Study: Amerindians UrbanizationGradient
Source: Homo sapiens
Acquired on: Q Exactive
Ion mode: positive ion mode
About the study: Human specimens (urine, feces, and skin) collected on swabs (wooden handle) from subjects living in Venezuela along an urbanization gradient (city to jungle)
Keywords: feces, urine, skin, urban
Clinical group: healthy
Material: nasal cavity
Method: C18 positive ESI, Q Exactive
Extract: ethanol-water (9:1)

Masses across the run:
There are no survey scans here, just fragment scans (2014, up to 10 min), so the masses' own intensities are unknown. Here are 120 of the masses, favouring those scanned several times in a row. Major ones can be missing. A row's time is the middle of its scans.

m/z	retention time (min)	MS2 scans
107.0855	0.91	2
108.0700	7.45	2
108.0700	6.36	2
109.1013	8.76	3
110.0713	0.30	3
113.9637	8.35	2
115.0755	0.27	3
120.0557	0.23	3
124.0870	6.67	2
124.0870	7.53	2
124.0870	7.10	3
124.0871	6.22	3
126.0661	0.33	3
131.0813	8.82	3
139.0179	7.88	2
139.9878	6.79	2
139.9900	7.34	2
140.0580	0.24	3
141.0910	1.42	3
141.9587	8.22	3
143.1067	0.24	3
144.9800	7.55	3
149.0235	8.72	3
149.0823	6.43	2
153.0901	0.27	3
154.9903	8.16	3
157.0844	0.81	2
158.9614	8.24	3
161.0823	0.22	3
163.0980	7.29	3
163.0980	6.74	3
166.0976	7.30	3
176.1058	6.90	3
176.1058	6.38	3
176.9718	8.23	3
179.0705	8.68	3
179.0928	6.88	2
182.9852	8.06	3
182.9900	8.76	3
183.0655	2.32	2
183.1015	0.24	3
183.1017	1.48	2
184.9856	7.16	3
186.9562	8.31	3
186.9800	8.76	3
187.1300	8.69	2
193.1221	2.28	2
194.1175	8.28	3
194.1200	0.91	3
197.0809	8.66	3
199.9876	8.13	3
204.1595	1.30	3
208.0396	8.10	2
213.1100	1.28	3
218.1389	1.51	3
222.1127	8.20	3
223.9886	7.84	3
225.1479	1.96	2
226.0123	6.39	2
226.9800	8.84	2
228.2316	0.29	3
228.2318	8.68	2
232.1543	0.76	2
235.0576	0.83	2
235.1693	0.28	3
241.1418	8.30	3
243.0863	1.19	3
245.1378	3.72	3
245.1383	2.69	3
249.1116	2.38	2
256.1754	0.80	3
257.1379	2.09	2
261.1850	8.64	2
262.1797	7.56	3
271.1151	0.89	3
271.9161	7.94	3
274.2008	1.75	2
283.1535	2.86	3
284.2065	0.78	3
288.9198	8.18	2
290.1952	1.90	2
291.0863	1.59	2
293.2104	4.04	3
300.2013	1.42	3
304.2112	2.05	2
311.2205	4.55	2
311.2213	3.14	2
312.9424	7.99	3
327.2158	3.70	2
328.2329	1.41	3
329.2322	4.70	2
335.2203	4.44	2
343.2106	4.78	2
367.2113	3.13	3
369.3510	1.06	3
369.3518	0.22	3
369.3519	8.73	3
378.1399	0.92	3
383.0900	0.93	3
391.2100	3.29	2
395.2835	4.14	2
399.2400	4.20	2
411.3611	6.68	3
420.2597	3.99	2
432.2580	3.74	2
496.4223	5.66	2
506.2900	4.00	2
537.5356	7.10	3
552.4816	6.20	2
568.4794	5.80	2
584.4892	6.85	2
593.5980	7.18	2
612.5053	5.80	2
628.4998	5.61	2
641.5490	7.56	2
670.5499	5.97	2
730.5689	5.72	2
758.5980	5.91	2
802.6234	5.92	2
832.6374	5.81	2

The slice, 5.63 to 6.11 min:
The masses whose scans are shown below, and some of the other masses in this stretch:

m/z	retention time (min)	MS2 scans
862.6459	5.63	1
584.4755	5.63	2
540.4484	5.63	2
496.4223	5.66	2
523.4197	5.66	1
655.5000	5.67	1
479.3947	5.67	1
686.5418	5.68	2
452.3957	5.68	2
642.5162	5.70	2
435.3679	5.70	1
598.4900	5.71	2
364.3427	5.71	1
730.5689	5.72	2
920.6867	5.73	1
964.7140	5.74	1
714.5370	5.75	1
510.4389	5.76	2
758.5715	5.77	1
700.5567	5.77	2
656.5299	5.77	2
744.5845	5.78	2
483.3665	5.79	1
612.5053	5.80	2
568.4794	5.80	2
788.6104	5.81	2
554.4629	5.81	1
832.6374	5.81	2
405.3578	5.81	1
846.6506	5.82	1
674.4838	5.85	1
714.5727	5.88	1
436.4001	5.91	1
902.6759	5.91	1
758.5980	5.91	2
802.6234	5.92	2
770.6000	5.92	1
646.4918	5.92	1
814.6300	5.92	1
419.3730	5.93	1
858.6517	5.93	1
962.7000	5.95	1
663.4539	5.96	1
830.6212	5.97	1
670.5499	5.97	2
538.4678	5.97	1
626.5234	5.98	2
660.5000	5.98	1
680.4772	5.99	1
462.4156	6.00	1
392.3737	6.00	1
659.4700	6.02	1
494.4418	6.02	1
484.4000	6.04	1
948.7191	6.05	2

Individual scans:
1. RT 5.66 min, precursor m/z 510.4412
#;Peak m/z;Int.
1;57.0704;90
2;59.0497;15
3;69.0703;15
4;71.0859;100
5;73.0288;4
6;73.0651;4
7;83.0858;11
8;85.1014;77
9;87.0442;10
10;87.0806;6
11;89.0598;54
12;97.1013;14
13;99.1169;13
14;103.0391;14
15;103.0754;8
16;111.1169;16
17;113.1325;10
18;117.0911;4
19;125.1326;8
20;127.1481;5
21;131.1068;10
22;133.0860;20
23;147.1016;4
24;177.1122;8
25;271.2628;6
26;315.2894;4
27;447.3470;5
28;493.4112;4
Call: By mass alone: 133.0860 C6H13O3+, 131.1068 C7H15O2+, 125.1326 C9H17+, 113.1325 C8H17+, 111.1169 C8H15+, 103.0754 C5H11O2+, 103.0391 C4H7O3+, 99.1169 C7H15+, 97.1013 C7H13+, 89.0598 C4H9O2+, 87.0806 C5H11O+, 87.0442 C4H7O2+, 85.1014 C6H13+, 83.0858 C6H11+, 71.0859 C5H11+, 69.0703 C5H9+, 59.0497 C3H7O+, 57.0704 C4H9+. Commonly read as 133.0860 (polyethylene glycol unit), 89.0598 (polyethylene glycol unit), though other structures fit.

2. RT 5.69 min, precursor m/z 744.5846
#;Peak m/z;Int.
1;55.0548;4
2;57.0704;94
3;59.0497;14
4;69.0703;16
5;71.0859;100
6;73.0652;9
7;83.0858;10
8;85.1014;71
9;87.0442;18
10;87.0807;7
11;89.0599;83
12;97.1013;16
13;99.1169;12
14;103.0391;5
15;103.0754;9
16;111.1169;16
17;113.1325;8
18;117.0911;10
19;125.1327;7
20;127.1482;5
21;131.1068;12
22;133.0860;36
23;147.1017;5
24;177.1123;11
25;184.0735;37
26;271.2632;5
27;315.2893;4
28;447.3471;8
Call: By mass alone: 133.0860 C6H13O3+, 131.1068 C7H15O2+, 125.1327 C9H17+, 117.0911 C6H13O2+, 113.1325 C8H17+, 111.1169 C8H15+, 103.0754 C5H11O2+, 103.0391 C4H7O3+, 99.1169 C7H15+, 97.1013 C7H13+, 89.0599 C4H9O2+, 87.0807 C5H11O+, 87.0442 C4H7O2+, 85.1014 C6H13+, 83.0858 C6H11+, 73.0652 C4H9O+, 71.0859 C5H11+, 69.0703 C5H9+, 59.0497 C3H7O+, 57.0704 C4H9+. Commonly read as 133.0860 (polyethylene glycol unit), 89.0599 (polyethylene glycol unit), though other structures fit.

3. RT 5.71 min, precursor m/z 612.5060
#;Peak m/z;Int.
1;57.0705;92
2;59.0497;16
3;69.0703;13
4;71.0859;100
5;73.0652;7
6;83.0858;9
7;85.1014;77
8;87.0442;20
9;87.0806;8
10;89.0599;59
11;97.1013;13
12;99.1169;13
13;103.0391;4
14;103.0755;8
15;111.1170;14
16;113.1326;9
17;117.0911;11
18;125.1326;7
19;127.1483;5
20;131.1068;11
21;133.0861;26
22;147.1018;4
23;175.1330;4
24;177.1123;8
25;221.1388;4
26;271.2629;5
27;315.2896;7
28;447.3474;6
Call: Tentatively CCCCCCCCCCCCOCC(C)OCC(C)OCC(C)OCC(C)OCCOCCOCCOCCO or a related isomer (C32H66O9, [M+NH4]+). Class: Organooxygen compounds.
Fragment ions:
- 315.2896 = C19H39O3+
- 271.2629 = C17H35O2+
- 175.1330 = C9H19O3+
- 147.1018 = C7H15O3+
- 131.1068 = C7H15O2+
- 127.1483 = C9H19+
- 125.1326 = C9H17+
- 117.0911 = C6H13O2+
- 113.1326 = C8H17+
- 111.1170 = C8H15+
- 103.0755 = C5H11O2+
- 103.0391 = C4H7O3+
- 99.1169 = C7H15+
- 97.1013 = C7H13+
- 87.0806 = C5H11O+
- 87.0442 = C4H7O2+
- 85.1014 = C6H13+
- 83.0858 = C6H11+
- 73.0652 = C4H9O+
- 71.0859 = C5H11+
- 69.0703 = C5H9+
- 59.0497 = C3H7O+
- 57.0705 = C4H9+

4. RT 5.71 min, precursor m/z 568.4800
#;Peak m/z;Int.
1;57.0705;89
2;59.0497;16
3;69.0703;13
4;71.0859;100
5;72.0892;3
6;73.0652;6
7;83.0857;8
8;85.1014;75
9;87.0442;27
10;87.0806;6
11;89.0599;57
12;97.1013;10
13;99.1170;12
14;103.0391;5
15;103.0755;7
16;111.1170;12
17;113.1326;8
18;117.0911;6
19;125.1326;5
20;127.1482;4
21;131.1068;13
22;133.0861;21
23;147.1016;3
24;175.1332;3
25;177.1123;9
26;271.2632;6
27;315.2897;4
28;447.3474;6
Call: Likely formula C30H62O8 ([M+NH4]+, ion C30H66NO8+).
Fragment ions:
- 271.2632 = C17H35O2+
- 131.1068 = C7H15O2+
- 127.1482 = C9H19+
- 125.1326 = C9H17+
- 117.0911 = C6H13O2+
- 113.1326 = C8H17+
- 111.1170 = C8H15+
- 103.0755 = C5H11O2+
- 103.0391 = C4H7O3+
- 99.1170 = C7H15+
- 97.1013 = C7H13+
- 87.0806 = C5H11O+
- 87.0442 = C4H7O2+
- 85.1014 = C6H13+
- 83.0857 = C6H11+
- 73.0652 = C4H9O+
- 71.0859 = C5H11+
- 69.0703 = C5H9+
- 59.0497 = C3H7O+
- 57.0705 = C4H9+
Structure candidates for C30H62O8 [M+NH4]+, most likely first:
- CCCCCCCCCCCCCOCC(C)OCC(C)OCC(C)OCCOCCOCCOCCO (20%)
- CCCCCCCCCCCCCOCCOCCOCCOCCOCCOCCOCCOC(C)C (5%)
- none of these (75%)

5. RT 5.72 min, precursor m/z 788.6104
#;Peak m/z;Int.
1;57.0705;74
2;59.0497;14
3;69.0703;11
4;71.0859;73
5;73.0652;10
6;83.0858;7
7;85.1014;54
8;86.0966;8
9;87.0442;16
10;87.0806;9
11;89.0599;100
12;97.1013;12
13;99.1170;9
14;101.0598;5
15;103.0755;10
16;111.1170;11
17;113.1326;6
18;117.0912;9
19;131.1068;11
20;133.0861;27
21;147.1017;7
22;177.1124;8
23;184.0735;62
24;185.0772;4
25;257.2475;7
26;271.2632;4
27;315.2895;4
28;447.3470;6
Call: By mass alone: 147.1017 C7H15O3+, 133.0861 C6H13O3+, 131.1068 C7H15O2+, 117.0912 C6H13O2+, 113.1326 C8H17+, 111.1170 C8H15+, 103.0755 C5H11O2+, 99.1170 C7H15+, 97.1013 C7H13+, 89.0599 C4H9O2+, 87.0806 C5H11O+, 87.0442 C4H7O2+, 86.0966 C5H12N+, 85.1014 C6H13+, 83.0858 C6H11+, 73.0652 C4H9O+, 71.0859 C5H11+, 69.0703 C5H9+, 59.0497 C3H7O+, 57.0705 C4H9+. Commonly read as 133.0861 (polyethylene glycol unit), 89.0599 (polyethylene glycol unit), though other structures fit.

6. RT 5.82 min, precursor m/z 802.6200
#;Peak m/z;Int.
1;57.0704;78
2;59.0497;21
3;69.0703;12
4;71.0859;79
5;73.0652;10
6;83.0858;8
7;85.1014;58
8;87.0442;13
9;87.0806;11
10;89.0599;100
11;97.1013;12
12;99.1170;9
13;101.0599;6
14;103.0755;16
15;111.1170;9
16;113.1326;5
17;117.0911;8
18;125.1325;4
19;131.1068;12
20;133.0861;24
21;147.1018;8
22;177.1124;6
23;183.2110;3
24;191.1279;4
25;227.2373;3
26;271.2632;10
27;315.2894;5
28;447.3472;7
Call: Likely formula C41H84O13 ([M+NH4]+, ion C41H88NO13+). Class: Organooxygen compounds.
Fragment ions:
- 315.2894 = C19H39O3+
- 271.2632 = C17H35O2+
- 177.1124 = C8H17O4+
- 147.1018 = C7H15O3+
- 133.0861 = C6H13O3+
- 131.1068 = C7H15O2+
- 117.0911 = C6H13O2+
- 113.1326 = C8H17+
- 111.1170 = C8H15+
- 103.0755 = C5H11O2+
- 101.0599 = C5H9O2+
- 99.1170 = C7H15+
- 97.1013 = C7H13+
- 89.0599 = C4H9O2+
- 87.0806 = C5H11O+
- 87.0442 = C4H7O2+
- 85.1014 = C6H13+
- 83.0858 = C6H11+
- 73.0652 = C4H9O+
- 71.0859 = C5H11+
- 69.0703 = C5H9+
- 59.0497 = C3H7O+
- 57.0704 = C4H9+
Structure candidates for C41H84O13 [M+NH4]+, most likely first:
- CCCCCCCCCCCCOCC(C)OCC(C)OCC(C)OCC(C)OCC(C)OCCOCCOCCOCCOCCOCCOCCO (in silico) (14%)
- none of these (86%)

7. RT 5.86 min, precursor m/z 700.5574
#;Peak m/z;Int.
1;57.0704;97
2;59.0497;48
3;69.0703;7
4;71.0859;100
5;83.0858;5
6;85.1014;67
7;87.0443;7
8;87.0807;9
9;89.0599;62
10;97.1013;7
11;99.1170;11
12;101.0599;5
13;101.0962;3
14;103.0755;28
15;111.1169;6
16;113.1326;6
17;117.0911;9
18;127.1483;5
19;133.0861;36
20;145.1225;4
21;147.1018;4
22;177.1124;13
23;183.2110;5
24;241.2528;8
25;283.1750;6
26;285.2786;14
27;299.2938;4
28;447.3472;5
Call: Likely formula C36H74O11 ([M+NH4]+, ion C36H78NO11+). Class: Organooxygen compounds.
Fragment ions:
- 299.2938 = C19H39O2+
- 285.2786 = C18H37O2+
- 283.1750 = C12H27O7+
- 241.2528 = C16H33O+
- 183.2110 = C13H27+
- 177.1124 = C8H17O4+
- 147.1018 = C7H15O3+
- 133.0861 = C6H13O3+
- 127.1483 = C9H19+
- 117.0911 = C6H13O2+
- 113.1326 = C8H17+
- 111.1169 = C8H15+
- 103.0755 = C5H11O2+
- 101.0599 = C5H9O2+
- 99.1170 = C7H15+
- 97.1013 = C7H13+
- 89.0599 = C4H9O2+
- 87.0807 = C5H11O+
- 87.0443 = C4H7O2+
- 85.1014 = C6H13+
- 83.0858 = C6H11+
- 71.0859 = C5H11+
- 69.0703 = C5H9+
- 59.0497 = C3H7O+
- 57.0704 = C4H9+

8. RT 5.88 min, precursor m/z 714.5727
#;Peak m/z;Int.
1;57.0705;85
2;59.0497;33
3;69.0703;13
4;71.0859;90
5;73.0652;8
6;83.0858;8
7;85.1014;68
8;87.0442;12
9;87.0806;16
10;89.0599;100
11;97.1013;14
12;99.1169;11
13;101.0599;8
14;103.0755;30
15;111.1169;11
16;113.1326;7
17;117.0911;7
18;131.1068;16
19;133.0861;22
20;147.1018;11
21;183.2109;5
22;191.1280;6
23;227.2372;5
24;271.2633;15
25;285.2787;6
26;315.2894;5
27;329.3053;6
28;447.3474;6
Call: Likely formula C37H76O11 ([M+NH4]+, ion C37H80NO11+). Class: Organooxygen compounds.
Fragment ions:
- 329.3053 = C20H41O3+
- 315.2894 = C19H39O3+
- 285.2787 = C18H37O2+
- 271.2633 = C17H35O2+
- 227.2372 = C15H31O+
- 191.1280 = C9H19O4+
- 183.2109 = C13H27+
- 147.1018 = C7H15O3+
- 131.1068 = C7H15O2+
- 117.0911 = C6H13O2+
- 113.1326 = C8H17+
- 111.1169 = C8H15+
- 103.0755 = C5H11O2+
- 101.0599 = C5H9O2+
- 99.1169 = C7H15+
- 97.1013 = C7H13+
- 87.0806 = C5H11O+
- 87.0442 = C4H7O2+
- 85.1014 = C6H13+
- 83.0858 = C6H11+
- 73.0652 = C4H9O+
- 71.0859 = C5H11+
- 69.0703 = C5H9+
- 59.0497 = C3H7O+
- 57.0705 = C4H9+

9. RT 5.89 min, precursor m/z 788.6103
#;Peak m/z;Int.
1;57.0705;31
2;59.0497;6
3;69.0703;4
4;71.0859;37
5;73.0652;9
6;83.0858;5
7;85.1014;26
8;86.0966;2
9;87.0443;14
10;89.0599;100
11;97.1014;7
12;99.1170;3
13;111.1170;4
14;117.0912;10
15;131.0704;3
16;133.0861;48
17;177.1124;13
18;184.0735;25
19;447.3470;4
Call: Likely formula C40H82O13 ([M+NH4]+, ion C40H86NO13+).
Fragment ions:
- 177.1124 = C8H17O4+
- 133.0861 = C6H13O3+
- 117.0912 = C6H13O2+
- 97.1014 = C7H13+
- 89.0599 = C4H9O2+
- 87.0443 = C4H7O2+
- 85.1014 = C6H13+
- 83.0858 = C6H11+
- 73.0652 = C4H9O+
- 71.0859 = C5H11+
- 59.0497 = C3H7O+
- 57.0705 = C4H9+

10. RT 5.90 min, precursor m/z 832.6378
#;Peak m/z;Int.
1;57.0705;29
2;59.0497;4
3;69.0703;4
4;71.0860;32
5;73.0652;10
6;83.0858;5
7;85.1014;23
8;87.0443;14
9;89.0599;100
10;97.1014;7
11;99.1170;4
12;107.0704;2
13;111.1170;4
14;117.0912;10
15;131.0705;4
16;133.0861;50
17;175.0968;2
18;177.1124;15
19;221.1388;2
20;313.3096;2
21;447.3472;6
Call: Tentatively CCCCCCCCCCCCCCCCOCCOCCOCCOCCOCCOCCOCCOCCOCCOCCOCCOCCOCCO or a related isomer (C42H86O14, [M+NH4]+). Class: Organooxygen compounds.
Fragment ions:
- 447.3472 = C28H47O4+
- 177.1124 = C8H17O4+
- 133.0861 = C6H13O3+
- 131.0705 = C6H11O3+
- 117.0912 = C6H13O2+
- 111.1170 = C8H15+
- 97.1014 = C7H13+
- 89.0599 = C4H9O2+
- 87.0443 = C4H7O2+
- 85.1014 = C6H13+
- 83.0858 = C6H11+
- 73.0652 = C4H9O+
- 71.0860 = C5H11+
- 69.0703 = C5H9+
- 59.0497 = C3H7O+
- 57.0705 = C4H9+

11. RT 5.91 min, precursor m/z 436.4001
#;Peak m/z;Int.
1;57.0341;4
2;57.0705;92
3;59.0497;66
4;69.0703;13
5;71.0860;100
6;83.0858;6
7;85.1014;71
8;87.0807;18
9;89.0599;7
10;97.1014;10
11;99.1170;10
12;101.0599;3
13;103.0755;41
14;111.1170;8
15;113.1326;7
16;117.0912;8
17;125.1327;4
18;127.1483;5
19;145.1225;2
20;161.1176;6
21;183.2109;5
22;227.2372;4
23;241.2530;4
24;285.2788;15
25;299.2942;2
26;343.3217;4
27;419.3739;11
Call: Tentatively CCCCCCCCCCCCOCC(C)OCC(C)OCC(C)OCC(C)O or a related isomer (C24H50O5, [M+NH4]+). Class: Organooxygen compounds.
Fragment ions:
- 419.3739 = C24H51O5+
- 183.2109 = C13H27+
- 161.1176 = C8H17O3+
- 127.1483 = C9H19+
- 125.1327 = C9H17+
- 117.0912 = C6H13O2+
- 113.1326 = C8H17+
- 111.1170 = C8H15+
- 103.0755 = C5H11O2+
- 99.1170 = C7H15+
- 97.1014 = C7H13+
- 87.0807 = C5H11O+
- 85.1014 = C6H13+
- 83.0858 = C6H11+
- 71.0860 = C5H11+
- 69.0703 = C5H9+
- 59.0497 = C3H7O+
- 57.0705 = C4H9+

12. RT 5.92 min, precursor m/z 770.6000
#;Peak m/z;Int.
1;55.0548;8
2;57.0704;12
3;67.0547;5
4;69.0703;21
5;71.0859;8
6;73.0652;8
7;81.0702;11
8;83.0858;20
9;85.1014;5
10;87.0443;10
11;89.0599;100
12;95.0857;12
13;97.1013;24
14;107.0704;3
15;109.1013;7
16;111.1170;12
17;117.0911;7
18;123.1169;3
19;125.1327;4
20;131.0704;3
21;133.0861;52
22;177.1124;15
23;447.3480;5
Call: Likely formula C40H80O12 ([M+NH4]+, ion C40H84NO12+). Class: Organooxygen compounds.
Fragment ions:
- 177.1124 = C8H17O4+
- 133.0861 = C6H13O3+
- 117.0911 = C6H13O2+
- 111.1170 = C8H15+
- 109.1013 = C8H13+
- 97.1013 = C7H13+
- 95.0857 = C7H11+
- 89.0599 = C4H9O2+
- 87.0443 = C4H7O2+
- 85.1014 = C6H13+
- 83.0858 = C6H11+
- 81.0702 = C6H9+
- 73.0652 = C4H9O+
- 71.0859 = C5H11+
- 69.0703 = C5H9+
- 67.0547 = C5H7+
- 57.0704 = C4H9+
- 55.0548 = C4H7+
Structure candidates for C40H80O12 [M+NH4]+, most likely first:
- CCCCCCCCC=CCCCCCCCCOCCOCCOCCOCCOCCOCCOCCOCCOCCOCCOCCO (in silico) (20%)
- none of these (80%)

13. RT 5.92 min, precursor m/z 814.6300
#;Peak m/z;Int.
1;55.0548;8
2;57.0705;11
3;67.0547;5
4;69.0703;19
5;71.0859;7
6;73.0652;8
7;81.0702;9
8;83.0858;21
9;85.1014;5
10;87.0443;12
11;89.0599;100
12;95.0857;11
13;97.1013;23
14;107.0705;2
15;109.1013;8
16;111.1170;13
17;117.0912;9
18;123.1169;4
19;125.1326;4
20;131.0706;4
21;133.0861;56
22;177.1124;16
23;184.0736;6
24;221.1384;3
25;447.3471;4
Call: Likely formula C42H84O13 ([M+NH4]+, ion C42H88NO13+). Class: Organooxygen compounds.
Fragment ions:
- 447.3471 = C28H47O4+
- 177.1124 = C8H17O4+
- 133.0861 = C6H13O3+
- 125.1326 = C9H17+
- 117.0912 = C6H13O2+
- 111.1170 = C8H15+
- 109.1013 = C8H13+
- 97.1013 = C7H13+
- 95.0857 = C7H11+
- 89.0599 = C4H9O2+
- 87.0443 = C4H7O2+
- 85.1014 = C6H13+
- 83.0858 = C6H11+
- 81.0702 = C6H9+
- 73.0652 = C4H9O+
- 71.0859 = C5H11+
- 69.0703 = C5H9+
- 67.0547 = C5H7+
- 57.0705 = C4H9+
- 55.0548 = C4H7+
Structure candidates for C42H84O13 [M+NH4]+, most likely first:
- CCCCCCCCC=CCCCCCCCCOCCOCCOCCOCCOCCOCCOCCOCCOCCOCCOCCOCCO (in silico) (14%)
- none of these (86%)

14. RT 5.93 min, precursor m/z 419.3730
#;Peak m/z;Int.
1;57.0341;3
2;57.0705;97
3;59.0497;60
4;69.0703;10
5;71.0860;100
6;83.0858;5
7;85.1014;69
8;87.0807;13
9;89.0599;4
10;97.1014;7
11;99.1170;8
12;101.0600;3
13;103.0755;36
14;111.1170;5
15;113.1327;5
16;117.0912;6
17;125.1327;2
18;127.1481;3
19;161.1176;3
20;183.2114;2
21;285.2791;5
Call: Appears at about the same time as scan 11, and the two masses fit one molecule, C24H50O5, as [M+NH4]+ there and [M+H]+ here. That would make the ion C24H51O5+.
Fragment ions:
- 285.2791 = C18H37O2+
- 117.0912 = C6H13O2+
- 113.1327 = C8H17+
- 111.1170 = C8H15+
- 103.0755 = C5H11O2+
- 99.1170 = C7H15+
- 97.1014 = C7H13+
- 87.0807 = C5H11O+
- 85.1014 = C6H13+
- 83.0858 = C6H11+
- 71.0860 = C5H11+
- 69.0703 = C5H9+
- 59.0497 = C3H7O+
- 57.0705 = C4H9+
Structure candidates for C24H50O5 [M+H]+, most likely first:
- CCCCCCCCCCCCOCC(C)OCC(C)OCC(C)OCC(C)O (9%)
- CCCCCCCCCCCCCOCC(C)OCC(C)OCC(C)OCCO (in silico) (3%)
- none of these (88%)

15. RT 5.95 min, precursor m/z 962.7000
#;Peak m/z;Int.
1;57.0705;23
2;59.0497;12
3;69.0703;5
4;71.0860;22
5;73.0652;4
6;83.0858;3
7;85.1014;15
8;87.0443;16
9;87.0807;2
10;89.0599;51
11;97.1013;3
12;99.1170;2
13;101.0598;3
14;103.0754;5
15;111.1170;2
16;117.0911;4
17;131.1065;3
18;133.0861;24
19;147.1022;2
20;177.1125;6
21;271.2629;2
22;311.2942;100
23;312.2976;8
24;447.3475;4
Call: Likely formula C48H96O17 ([M+NH4]+, ion C48H100NO17+).
Fragment ions:
- 447.3475 = C28H47O4+
- 311.2942 = C20H39O2+
- 177.1125 = C8H17O4+
- 133.0861 = C6H13O3+
- 117.0911 = C6H13O2+
- 103.0754 = C5H11O2+
- 89.0599 = C4H9O2+
- 87.0443 = C4H7O2+
- 85.1014 = C6H13+
- 73.0652 = C4H9O+
- 71.0860 = C5H11+
- 69.0703 = C5H9+
- 59.0497 = C3H7O+
- 57.0705 = C4H9+
Structure candidates for C48H96O17 [M+NH4]+, most likely first:
- CCCCCCCCCCCCCCCCCC(=O)OCCOCCOCCOCCOCCOCCOCCOCCOCCOCCOCCOCCOCCOCCOCCO (in silico) (20%)
- none of these (80%)

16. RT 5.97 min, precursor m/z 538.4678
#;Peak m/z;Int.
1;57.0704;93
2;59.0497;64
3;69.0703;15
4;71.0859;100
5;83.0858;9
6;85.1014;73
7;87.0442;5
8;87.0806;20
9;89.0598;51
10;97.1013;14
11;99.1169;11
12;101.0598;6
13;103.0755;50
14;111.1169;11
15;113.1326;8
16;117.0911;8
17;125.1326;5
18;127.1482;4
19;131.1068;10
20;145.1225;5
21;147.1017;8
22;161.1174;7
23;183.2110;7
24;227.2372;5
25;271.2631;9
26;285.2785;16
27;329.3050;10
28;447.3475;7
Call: Likely formula C29H60O7 ([M+NH4]+, ion C29H64NO7+). Class: Organooxygen compounds.
Fragment ions:
- 285.2785 = C18H37O2+
- 271.2631 = C17H35O2+
- 227.2372 = C15H31O+
- 183.2110 = C13H27+
- 161.1174 = C8H17O3+
- 147.1017 = C7H15O3+
- 145.1225 = C8H17O2+
- 131.1068 = C7H15O2+
- 127.1482 = C9H19+
- 125.1326 = C9H17+
- 117.0911 = C6H13O2+
- 113.1326 = C8H17+
- 111.1169 = C8H15+
- 103.0755 = C5H11O2+
- 101.0598 = C5H9O2+
- 99.1169 = C7H15+
- 97.1013 = C7H13+
- 87.0806 = C5H11O+
- 87.0442 = C4H7O2+
- 85.1014 = C6H13+
- 83.0858 = C6H11+
- 71.0859 = C5H11+
- 69.0703 = C5H9+
- 59.0497 = C3H7O+
- 57.0704 = C4H9+
Structure candidates for C29H60O7 [M+NH4]+, most likely first:
- CCCCCCCCCCCCCOCC(C)OCC(C)OCC(C)OCC(C)OCCOCCO (25%)
- CCCCCCCCCCCCCCOCC(C)OCC(C)OCC(C)OCCOCCOCCO (4%)
- CCCCCCCCCCCCCCCOCC(C)OCC(C)OCCOCCOCCOCCO (3%)
- none of these (68%)

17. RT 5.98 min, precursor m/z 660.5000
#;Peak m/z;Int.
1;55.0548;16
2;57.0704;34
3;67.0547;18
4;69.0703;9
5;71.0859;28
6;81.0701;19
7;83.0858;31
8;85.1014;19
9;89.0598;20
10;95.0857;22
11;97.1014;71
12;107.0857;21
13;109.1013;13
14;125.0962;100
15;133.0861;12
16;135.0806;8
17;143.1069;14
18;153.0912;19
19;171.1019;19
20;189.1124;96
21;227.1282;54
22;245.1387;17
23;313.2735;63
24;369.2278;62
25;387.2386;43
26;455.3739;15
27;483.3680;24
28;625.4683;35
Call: Composition C34H71NNaO9+; not identified further. This ion alone may not settle the call.
Fragment ions:
- 483.3680 = C26H52NaO6+
- 313.2735 = C19H37O3+
- 245.1387 = C12H21O5+
- 227.1282 = C12H19O4+
- 189.1124 = C9H17O4+
- 171.1019 = C9H15O3+
- 153.0912 = C9H13O2+
- 143.1069 = C8H15O2+
- 135.0806 = C9H11O+
- 109.1013 = C8H13+
- 107.0857 = C8H11+
- 97.1014 = C7H13+
- 95.0857 = C7H11+
- 85.1014 = C6H13+
- 83.0858 = C6H11+
- 81.0701 = C6H9+
- 71.0859 = C5H11+
- 69.0703 = C5H9+
- 67.0547 = C5H7+
- 57.0704 = C4H9+
- 55.0548 = C4H7+

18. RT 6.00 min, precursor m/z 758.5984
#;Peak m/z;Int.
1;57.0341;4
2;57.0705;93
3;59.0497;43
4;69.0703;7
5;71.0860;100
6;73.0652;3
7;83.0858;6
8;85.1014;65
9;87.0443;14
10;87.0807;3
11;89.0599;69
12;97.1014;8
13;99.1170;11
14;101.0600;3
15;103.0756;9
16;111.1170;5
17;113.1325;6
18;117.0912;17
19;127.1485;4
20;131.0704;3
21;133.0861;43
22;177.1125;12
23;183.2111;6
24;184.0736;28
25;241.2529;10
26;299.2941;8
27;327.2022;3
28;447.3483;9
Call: Likely formula C39H80O12 ([M+NH4]+, ion C39H84NO12+). Class: Organooxygen compounds.
Fragment ions:
- 299.2941 = C19H39O2+
- 241.2529 = C16H33O+
- 183.2111 = C13H27+
- 177.1125 = C8H17O4+
- 133.0861 = C6H13O3+
- 117.0912 = C6H13O2+
- 113.1325 = C8H17+
- 111.1170 = C8H15+
- 103.0756 = C5H11O2+
- 99.1170 = C7H15+
- 97.1014 = C7H13+
- 89.0599 = C4H9O2+
- 87.0443 = C4H7O2+
- 85.1014 = C6H13+
- 83.0858 = C6H11+
- 71.0860 = C5H11+
- 69.0703 = C5H9+
- 59.0497 = C3H7O+
- 57.0705 = C4H9+
- 57.0341 = C3H5O+
Structure candidates for C39H80O12 [M+NH4]+, most likely first:
- CCCCCCCCCCCCOCC(C)OCC(C)OCC(C)OCC(C)OCC(C)OCCOCCOCCOCCOCCOCCO (9%)
- CCCCCCCCCCCCCOCC(C)OCC(C)OCC(C)OCC(C)OCCOCCOCCOCCOCCOCCOCCO (in silico) (7%)
- CCCCCCCCCCCCCCCCCOCCOCCOCCOCCOCCOCCOCCOCCOCCOCCOCCO (4%)
- none of these (80%)

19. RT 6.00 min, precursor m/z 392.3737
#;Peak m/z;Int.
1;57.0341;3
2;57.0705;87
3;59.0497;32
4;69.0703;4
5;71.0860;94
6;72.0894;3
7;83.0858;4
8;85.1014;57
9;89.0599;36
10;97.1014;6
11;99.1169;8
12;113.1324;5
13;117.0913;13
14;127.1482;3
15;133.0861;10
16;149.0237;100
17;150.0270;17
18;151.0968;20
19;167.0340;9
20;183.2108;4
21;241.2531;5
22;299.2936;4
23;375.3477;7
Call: Composition C22H50NO4+; not identified further.
Fragment ions:
- 375.3477 = C22H47O4+
- 151.0968 = C6H15O4+
- 117.0913 = C6H13O2+
- 113.1324 = C8H17+
- 99.1169 = C7H15+
- 97.1014 = C7H13+
- 85.1014 = C6H13+
- 83.0858 = C6H11+
- 71.0860 = C5H11+
- 59.0497 = C3H7O+
- 57.0705 = C4H9+

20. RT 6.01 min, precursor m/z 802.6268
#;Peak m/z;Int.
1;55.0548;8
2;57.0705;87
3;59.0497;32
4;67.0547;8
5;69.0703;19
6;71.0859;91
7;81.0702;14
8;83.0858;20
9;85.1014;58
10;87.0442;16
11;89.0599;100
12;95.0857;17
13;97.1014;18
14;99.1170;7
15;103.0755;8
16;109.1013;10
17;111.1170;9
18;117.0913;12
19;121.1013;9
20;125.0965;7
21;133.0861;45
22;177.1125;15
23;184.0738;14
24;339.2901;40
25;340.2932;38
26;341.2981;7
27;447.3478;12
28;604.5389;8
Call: Ion formula probably C41H88NO13+.
Fragment ions:
- 339.2901 = C21H39O3+
- 177.1125 = C8H17O4+
- 133.0861 = C6H13O3+
- 117.0913 = C6H13O2+
- 111.1170 = C8H15+
- 109.1013 = C8H13+
- 103.0755 = C5H11O2+
- 99.1170 = C7H15+
- 97.1014 = C7H13+
- 95.0857 = C7H11+
- 89.0599 = C4H9O2+
- 87.0442 = C4H7O2+
- 85.1014 = C6H13+
- 83.0858 = C6H11+
- 81.0702 = C6H9+
- 71.0859 = C5H11+
- 69.0703 = C5H9+
- 67.0547 = C5H7+
- 59.0497 = C3H7O+
- 57.0705 = C4H9+
- 55.0548 = C4H7+
Structure candidates for C41H84O13 [M+NH4]+, most likely first:
- CCCCCCCCCCCCCOCCOCCOCCOCCOCCOCCOCCOCCOCCOCCOCCOCCOCCCC (15%)
- CCCCCCCCCCCCCCCCCOCCOCCOCCOCCOCCOCCOCCOCCOCCOCCOCCOCCO (8%)
- none of these (77%)

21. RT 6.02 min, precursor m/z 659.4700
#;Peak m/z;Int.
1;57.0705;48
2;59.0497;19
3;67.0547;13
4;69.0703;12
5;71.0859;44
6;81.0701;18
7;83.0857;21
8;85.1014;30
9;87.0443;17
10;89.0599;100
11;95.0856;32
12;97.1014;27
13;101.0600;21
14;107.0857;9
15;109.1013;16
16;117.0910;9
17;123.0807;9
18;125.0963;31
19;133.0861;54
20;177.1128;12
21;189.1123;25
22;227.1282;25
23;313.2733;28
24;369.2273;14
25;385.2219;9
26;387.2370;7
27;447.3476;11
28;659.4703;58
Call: By mass alone: 133.0861 C6H13O3+, 123.0807 C8H11O+, 117.0910 C6H13O2+, 109.1013 C8H13+, 107.0857 C8H11+, 101.0600 C5H9O2+, 97.1014 C7H13+, 95.0856 C7H11+, 89.0599 C4H9O2+, 87.0443 C4H7O2+, 85.1014 C6H13+, 83.0857 C6H11+, 81.0701 C6H9+, 71.0859 C5H11+, 69.0703 C5H9+, 67.0547 C5H7+, 59.0497 C3H7O+, 57.0705 C4H9+. Commonly read as 133.0861 (polyethylene glycol unit), 89.0599 (polyethylene glycol unit), though other structures fit. Tentative formulas, best first: C36H67O10+, score 0.26.

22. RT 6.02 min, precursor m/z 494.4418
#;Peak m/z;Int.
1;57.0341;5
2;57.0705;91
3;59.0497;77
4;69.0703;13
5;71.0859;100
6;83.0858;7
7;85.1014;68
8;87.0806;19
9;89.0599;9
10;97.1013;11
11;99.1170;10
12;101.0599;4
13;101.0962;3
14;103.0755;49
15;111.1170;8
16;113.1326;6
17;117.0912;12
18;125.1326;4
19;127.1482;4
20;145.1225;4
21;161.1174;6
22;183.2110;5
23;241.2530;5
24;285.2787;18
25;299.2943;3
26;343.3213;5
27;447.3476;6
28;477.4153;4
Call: Likely formula C27H56O6 ([M+NH4]+, ion C27H60NO6+). Class: Organooxygen compounds.
Fragment ions:
- 477.4153 = C27H57O6+
- 241.2530 = C16H33O+
- 183.2110 = C13H27+
- 161.1174 = C8H17O3+
- 145.1225 = C8H17O2+
- 117.0912 = C6H13O2+
- 113.1326 = C8H17+
- 111.1170 = C8H15+
- 103.0755 = C5H11O2+
- 101.0599 = C5H9O2+
- 99.1170 = C7H15+
- 97.1013 = C7H13+
- 87.0806 = C5H11O+
- 85.1014 = C6H13+
- 83.0858 = C6H11+
- 71.0859 = C5H11+
- 69.0703 = C5H9+
- 59.0497 = C3H7O+
- 57.0705 = C4H9+
- 57.0341 = C3H5O+
Structure candidates for C27H56O6 [M+NH4]+, most likely first:
- CCCCCCCCCCCCOCC(C)OCC(C)OCC(C)OCC(C)OCC(C)O (in silico) (19%)
- CCCCCCCCCCCCOC(C)COC(C)COC(C)COC(C)COC(C)CO (12%)
- none of these (69%)

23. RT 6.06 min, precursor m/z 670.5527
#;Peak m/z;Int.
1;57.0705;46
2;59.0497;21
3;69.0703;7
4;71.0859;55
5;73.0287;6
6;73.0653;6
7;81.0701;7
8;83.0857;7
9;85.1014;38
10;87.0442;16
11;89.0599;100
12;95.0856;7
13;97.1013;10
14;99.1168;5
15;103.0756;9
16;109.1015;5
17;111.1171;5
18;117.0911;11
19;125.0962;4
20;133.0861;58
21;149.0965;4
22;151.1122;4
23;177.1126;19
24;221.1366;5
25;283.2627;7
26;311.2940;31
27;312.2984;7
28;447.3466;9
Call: Ion formula probably C39H74NO7+. What was isolated is the M+2 isotope of that ion.

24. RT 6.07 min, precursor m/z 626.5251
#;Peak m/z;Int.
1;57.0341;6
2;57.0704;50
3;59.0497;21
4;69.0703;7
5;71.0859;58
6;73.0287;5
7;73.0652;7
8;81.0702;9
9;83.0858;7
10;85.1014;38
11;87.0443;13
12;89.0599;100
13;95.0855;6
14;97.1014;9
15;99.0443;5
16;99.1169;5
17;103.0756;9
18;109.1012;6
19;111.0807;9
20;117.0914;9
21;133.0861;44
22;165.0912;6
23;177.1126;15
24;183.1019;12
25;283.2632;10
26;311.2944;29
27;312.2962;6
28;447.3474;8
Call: By mass alone: 133.0861 C6H13O3+, 117.0914 C6H13O2+, 111.0807 C7H11O+, 109.1012 C8H13+, 103.0756 C5H11O2+, 99.0443 C5H7O2+, 97.1014 C7H13+, 95.0855 C7H11+, 89.0599 C4H9O2+, 87.0443 C4H7O2+, 85.1014 C6H13+, 83.0858 C6H11+, 81.0702 C6H9+, 73.0652 C4H9O+, 73.0287 C3H5O2+, 71.0859 C5H11+, 69.0703 C5H9+, 59.0497 C3H7O+, 57.0704 C4H9+, 57.0341 C3H5O+. Commonly read as 133.0861 (polyethylene glycol unit), 89.0599 (polyethylene glycol unit), though other structures fit.

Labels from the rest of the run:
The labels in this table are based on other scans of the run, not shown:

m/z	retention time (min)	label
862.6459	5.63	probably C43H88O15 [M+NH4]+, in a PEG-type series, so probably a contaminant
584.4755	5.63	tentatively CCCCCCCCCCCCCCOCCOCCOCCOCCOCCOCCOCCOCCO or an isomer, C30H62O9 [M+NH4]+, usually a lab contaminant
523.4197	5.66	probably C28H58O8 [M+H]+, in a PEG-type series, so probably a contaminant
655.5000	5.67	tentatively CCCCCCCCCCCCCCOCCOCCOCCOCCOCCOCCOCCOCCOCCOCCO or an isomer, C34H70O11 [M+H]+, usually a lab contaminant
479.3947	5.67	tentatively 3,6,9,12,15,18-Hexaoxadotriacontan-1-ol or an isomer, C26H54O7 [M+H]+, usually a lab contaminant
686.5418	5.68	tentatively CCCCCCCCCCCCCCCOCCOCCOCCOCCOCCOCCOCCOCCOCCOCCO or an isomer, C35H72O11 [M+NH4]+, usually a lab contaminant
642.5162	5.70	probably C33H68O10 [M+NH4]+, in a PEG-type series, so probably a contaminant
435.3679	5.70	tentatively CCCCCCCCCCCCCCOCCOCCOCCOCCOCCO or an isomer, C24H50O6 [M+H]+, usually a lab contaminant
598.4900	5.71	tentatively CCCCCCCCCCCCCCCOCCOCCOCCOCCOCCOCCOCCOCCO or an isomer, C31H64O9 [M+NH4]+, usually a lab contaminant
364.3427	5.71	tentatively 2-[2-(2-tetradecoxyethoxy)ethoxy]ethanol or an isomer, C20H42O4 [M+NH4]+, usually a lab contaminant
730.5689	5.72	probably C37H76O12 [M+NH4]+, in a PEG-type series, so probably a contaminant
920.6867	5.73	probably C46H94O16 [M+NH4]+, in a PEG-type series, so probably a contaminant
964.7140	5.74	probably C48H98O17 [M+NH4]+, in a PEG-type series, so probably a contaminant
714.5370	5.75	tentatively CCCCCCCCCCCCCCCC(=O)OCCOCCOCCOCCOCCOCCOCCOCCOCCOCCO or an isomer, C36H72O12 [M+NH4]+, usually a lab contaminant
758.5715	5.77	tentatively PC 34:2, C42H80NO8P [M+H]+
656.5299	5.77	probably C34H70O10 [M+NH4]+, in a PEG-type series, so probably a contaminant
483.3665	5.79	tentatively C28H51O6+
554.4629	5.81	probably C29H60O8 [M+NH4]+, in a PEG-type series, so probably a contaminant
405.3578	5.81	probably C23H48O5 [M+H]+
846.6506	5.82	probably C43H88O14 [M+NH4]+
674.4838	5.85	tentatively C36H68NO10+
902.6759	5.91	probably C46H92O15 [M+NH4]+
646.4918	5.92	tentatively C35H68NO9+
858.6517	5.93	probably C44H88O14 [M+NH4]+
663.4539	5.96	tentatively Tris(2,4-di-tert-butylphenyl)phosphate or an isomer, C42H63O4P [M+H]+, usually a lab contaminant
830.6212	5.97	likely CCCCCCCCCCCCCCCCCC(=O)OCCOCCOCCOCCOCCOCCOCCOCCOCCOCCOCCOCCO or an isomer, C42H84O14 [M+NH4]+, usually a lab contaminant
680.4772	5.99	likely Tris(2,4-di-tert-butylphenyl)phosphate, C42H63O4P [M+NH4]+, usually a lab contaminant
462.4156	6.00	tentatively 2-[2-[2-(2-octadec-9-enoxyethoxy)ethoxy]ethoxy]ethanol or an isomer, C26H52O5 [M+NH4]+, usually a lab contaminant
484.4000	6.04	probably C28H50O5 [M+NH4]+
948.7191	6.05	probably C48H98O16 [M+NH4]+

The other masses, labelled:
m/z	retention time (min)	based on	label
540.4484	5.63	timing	probably [M+NH4]+ of the molecule that gives 523.4197 (C28H58O8), in a PEG-type series, so probably a contaminant
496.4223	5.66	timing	probably [M+NH4]+ of the molecule that gives 479.3947 (tentatively 3,6,9,12,15,18-Hexaoxadotriacontan-1-ol or an isomer), usually a lab contaminant
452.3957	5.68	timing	probably [M+NH4]+ of the molecule that gives 435.3679 (tentatively CCCCCCCCCCCCCCOCCOCCOCCOCCOCCO or an isomer), usually a lab contaminant
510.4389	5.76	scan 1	unknown
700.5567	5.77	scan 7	probably C36H74O11 [M+NH4]+, in a PEG-type series, so probably a contaminant
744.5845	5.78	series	probably a PEG-type polymer or detergent, one of a series 44.026 Da apart in neutral mass
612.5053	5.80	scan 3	tentatively CCCCCCCCCCCCOCC(C)OCC(C)OCC(C)OCC(C)OCCOCCOCCOCCO or an isomer, C32H66O9 [M+NH4]+, usually a lab contaminant
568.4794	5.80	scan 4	probably C30H62O8 [M+NH4]+, in a PEG-type series, so probably a contaminant
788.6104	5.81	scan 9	probably C40H82O13 [M+NH4]+, in a PEG-type series, so probably a contaminant
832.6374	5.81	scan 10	tentatively CCCCCCCCCCCCCCCCOCCOCCOCCOCCOCCOCCOCCOCCOCCOCCOCCOCCOCCO or an isomer, C42H86O14 [M+NH4]+, usually a lab contaminant
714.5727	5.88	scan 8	probably C37H76O11 [M+NH4]+
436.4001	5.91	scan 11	tentatively CCCCCCCCCCCCOCC(C)OCC(C)OCC(C)OCC(C)O or an isomer, C24H50O5 [M+NH4]+, usually a lab contaminant
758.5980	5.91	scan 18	probably C39H80O12 [M+NH4]+
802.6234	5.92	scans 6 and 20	probably C41H84O13 [M+NH4]+
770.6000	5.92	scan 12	probably C40H80O12 [M+NH4]+
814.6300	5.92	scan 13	probably C42H84O13 [M+NH4]+
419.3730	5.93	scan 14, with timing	probably [M+H]+ of the molecule that gives 436.4001 (tentatively CCCCCCCCCCCCOCC(C)OCC(C)OCC(C)OCC(C)O or an isomer), usually a lab contaminant
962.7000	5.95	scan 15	probably C48H96O17 [M+NH4]+
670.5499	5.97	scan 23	perhaps an isotope peak of C39H74NO7+
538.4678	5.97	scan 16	probably C29H60O7 [M+NH4]+
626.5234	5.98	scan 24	unknown
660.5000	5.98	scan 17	probably C34H71NNaO9+
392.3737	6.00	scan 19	C22H50NO4+, in a PEG-type series, so probably a contaminant
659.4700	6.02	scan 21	unknown
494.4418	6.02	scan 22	probably C27H56O6 [M+NH4]+

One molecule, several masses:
- At 5.66 min, 2 masses probably come from one molecule, C28H58O8, in a PEG-type series, so probably a contaminant: 523.4197 [M+H]+ and 540.4484 [M+NH4]+.
- At 5.67 min, 2 masses probably come from one molecule, tentatively 3,6,9,12,15,18-Hexaoxadotriacontan-1-ol or an isomer (C26H54O7), usually a lab contaminant: 479.3947 [M+H]+ and 496.4223 [M+NH4]+.
- At 5.70 min, 2 masses probably come from one molecule, tentatively CCCCCCCCCCCCCCOCCOCCOCCOCCOCCO or an isomer (C24H50O6), usually a lab contaminant: 435.3679 [M+H]+ and 452.3957 [M+NH4]+.
- At 5.91 min, 2 masses probably come from one molecule, tentatively CCCCCCCCCCCCOCC(C)OCC(C)OCC(C)OCC(C)O or an isomer (C24H50O5), usually a lab contaminant: 436.4001 [M+NH4]+ and 419.3730 [M+H]+.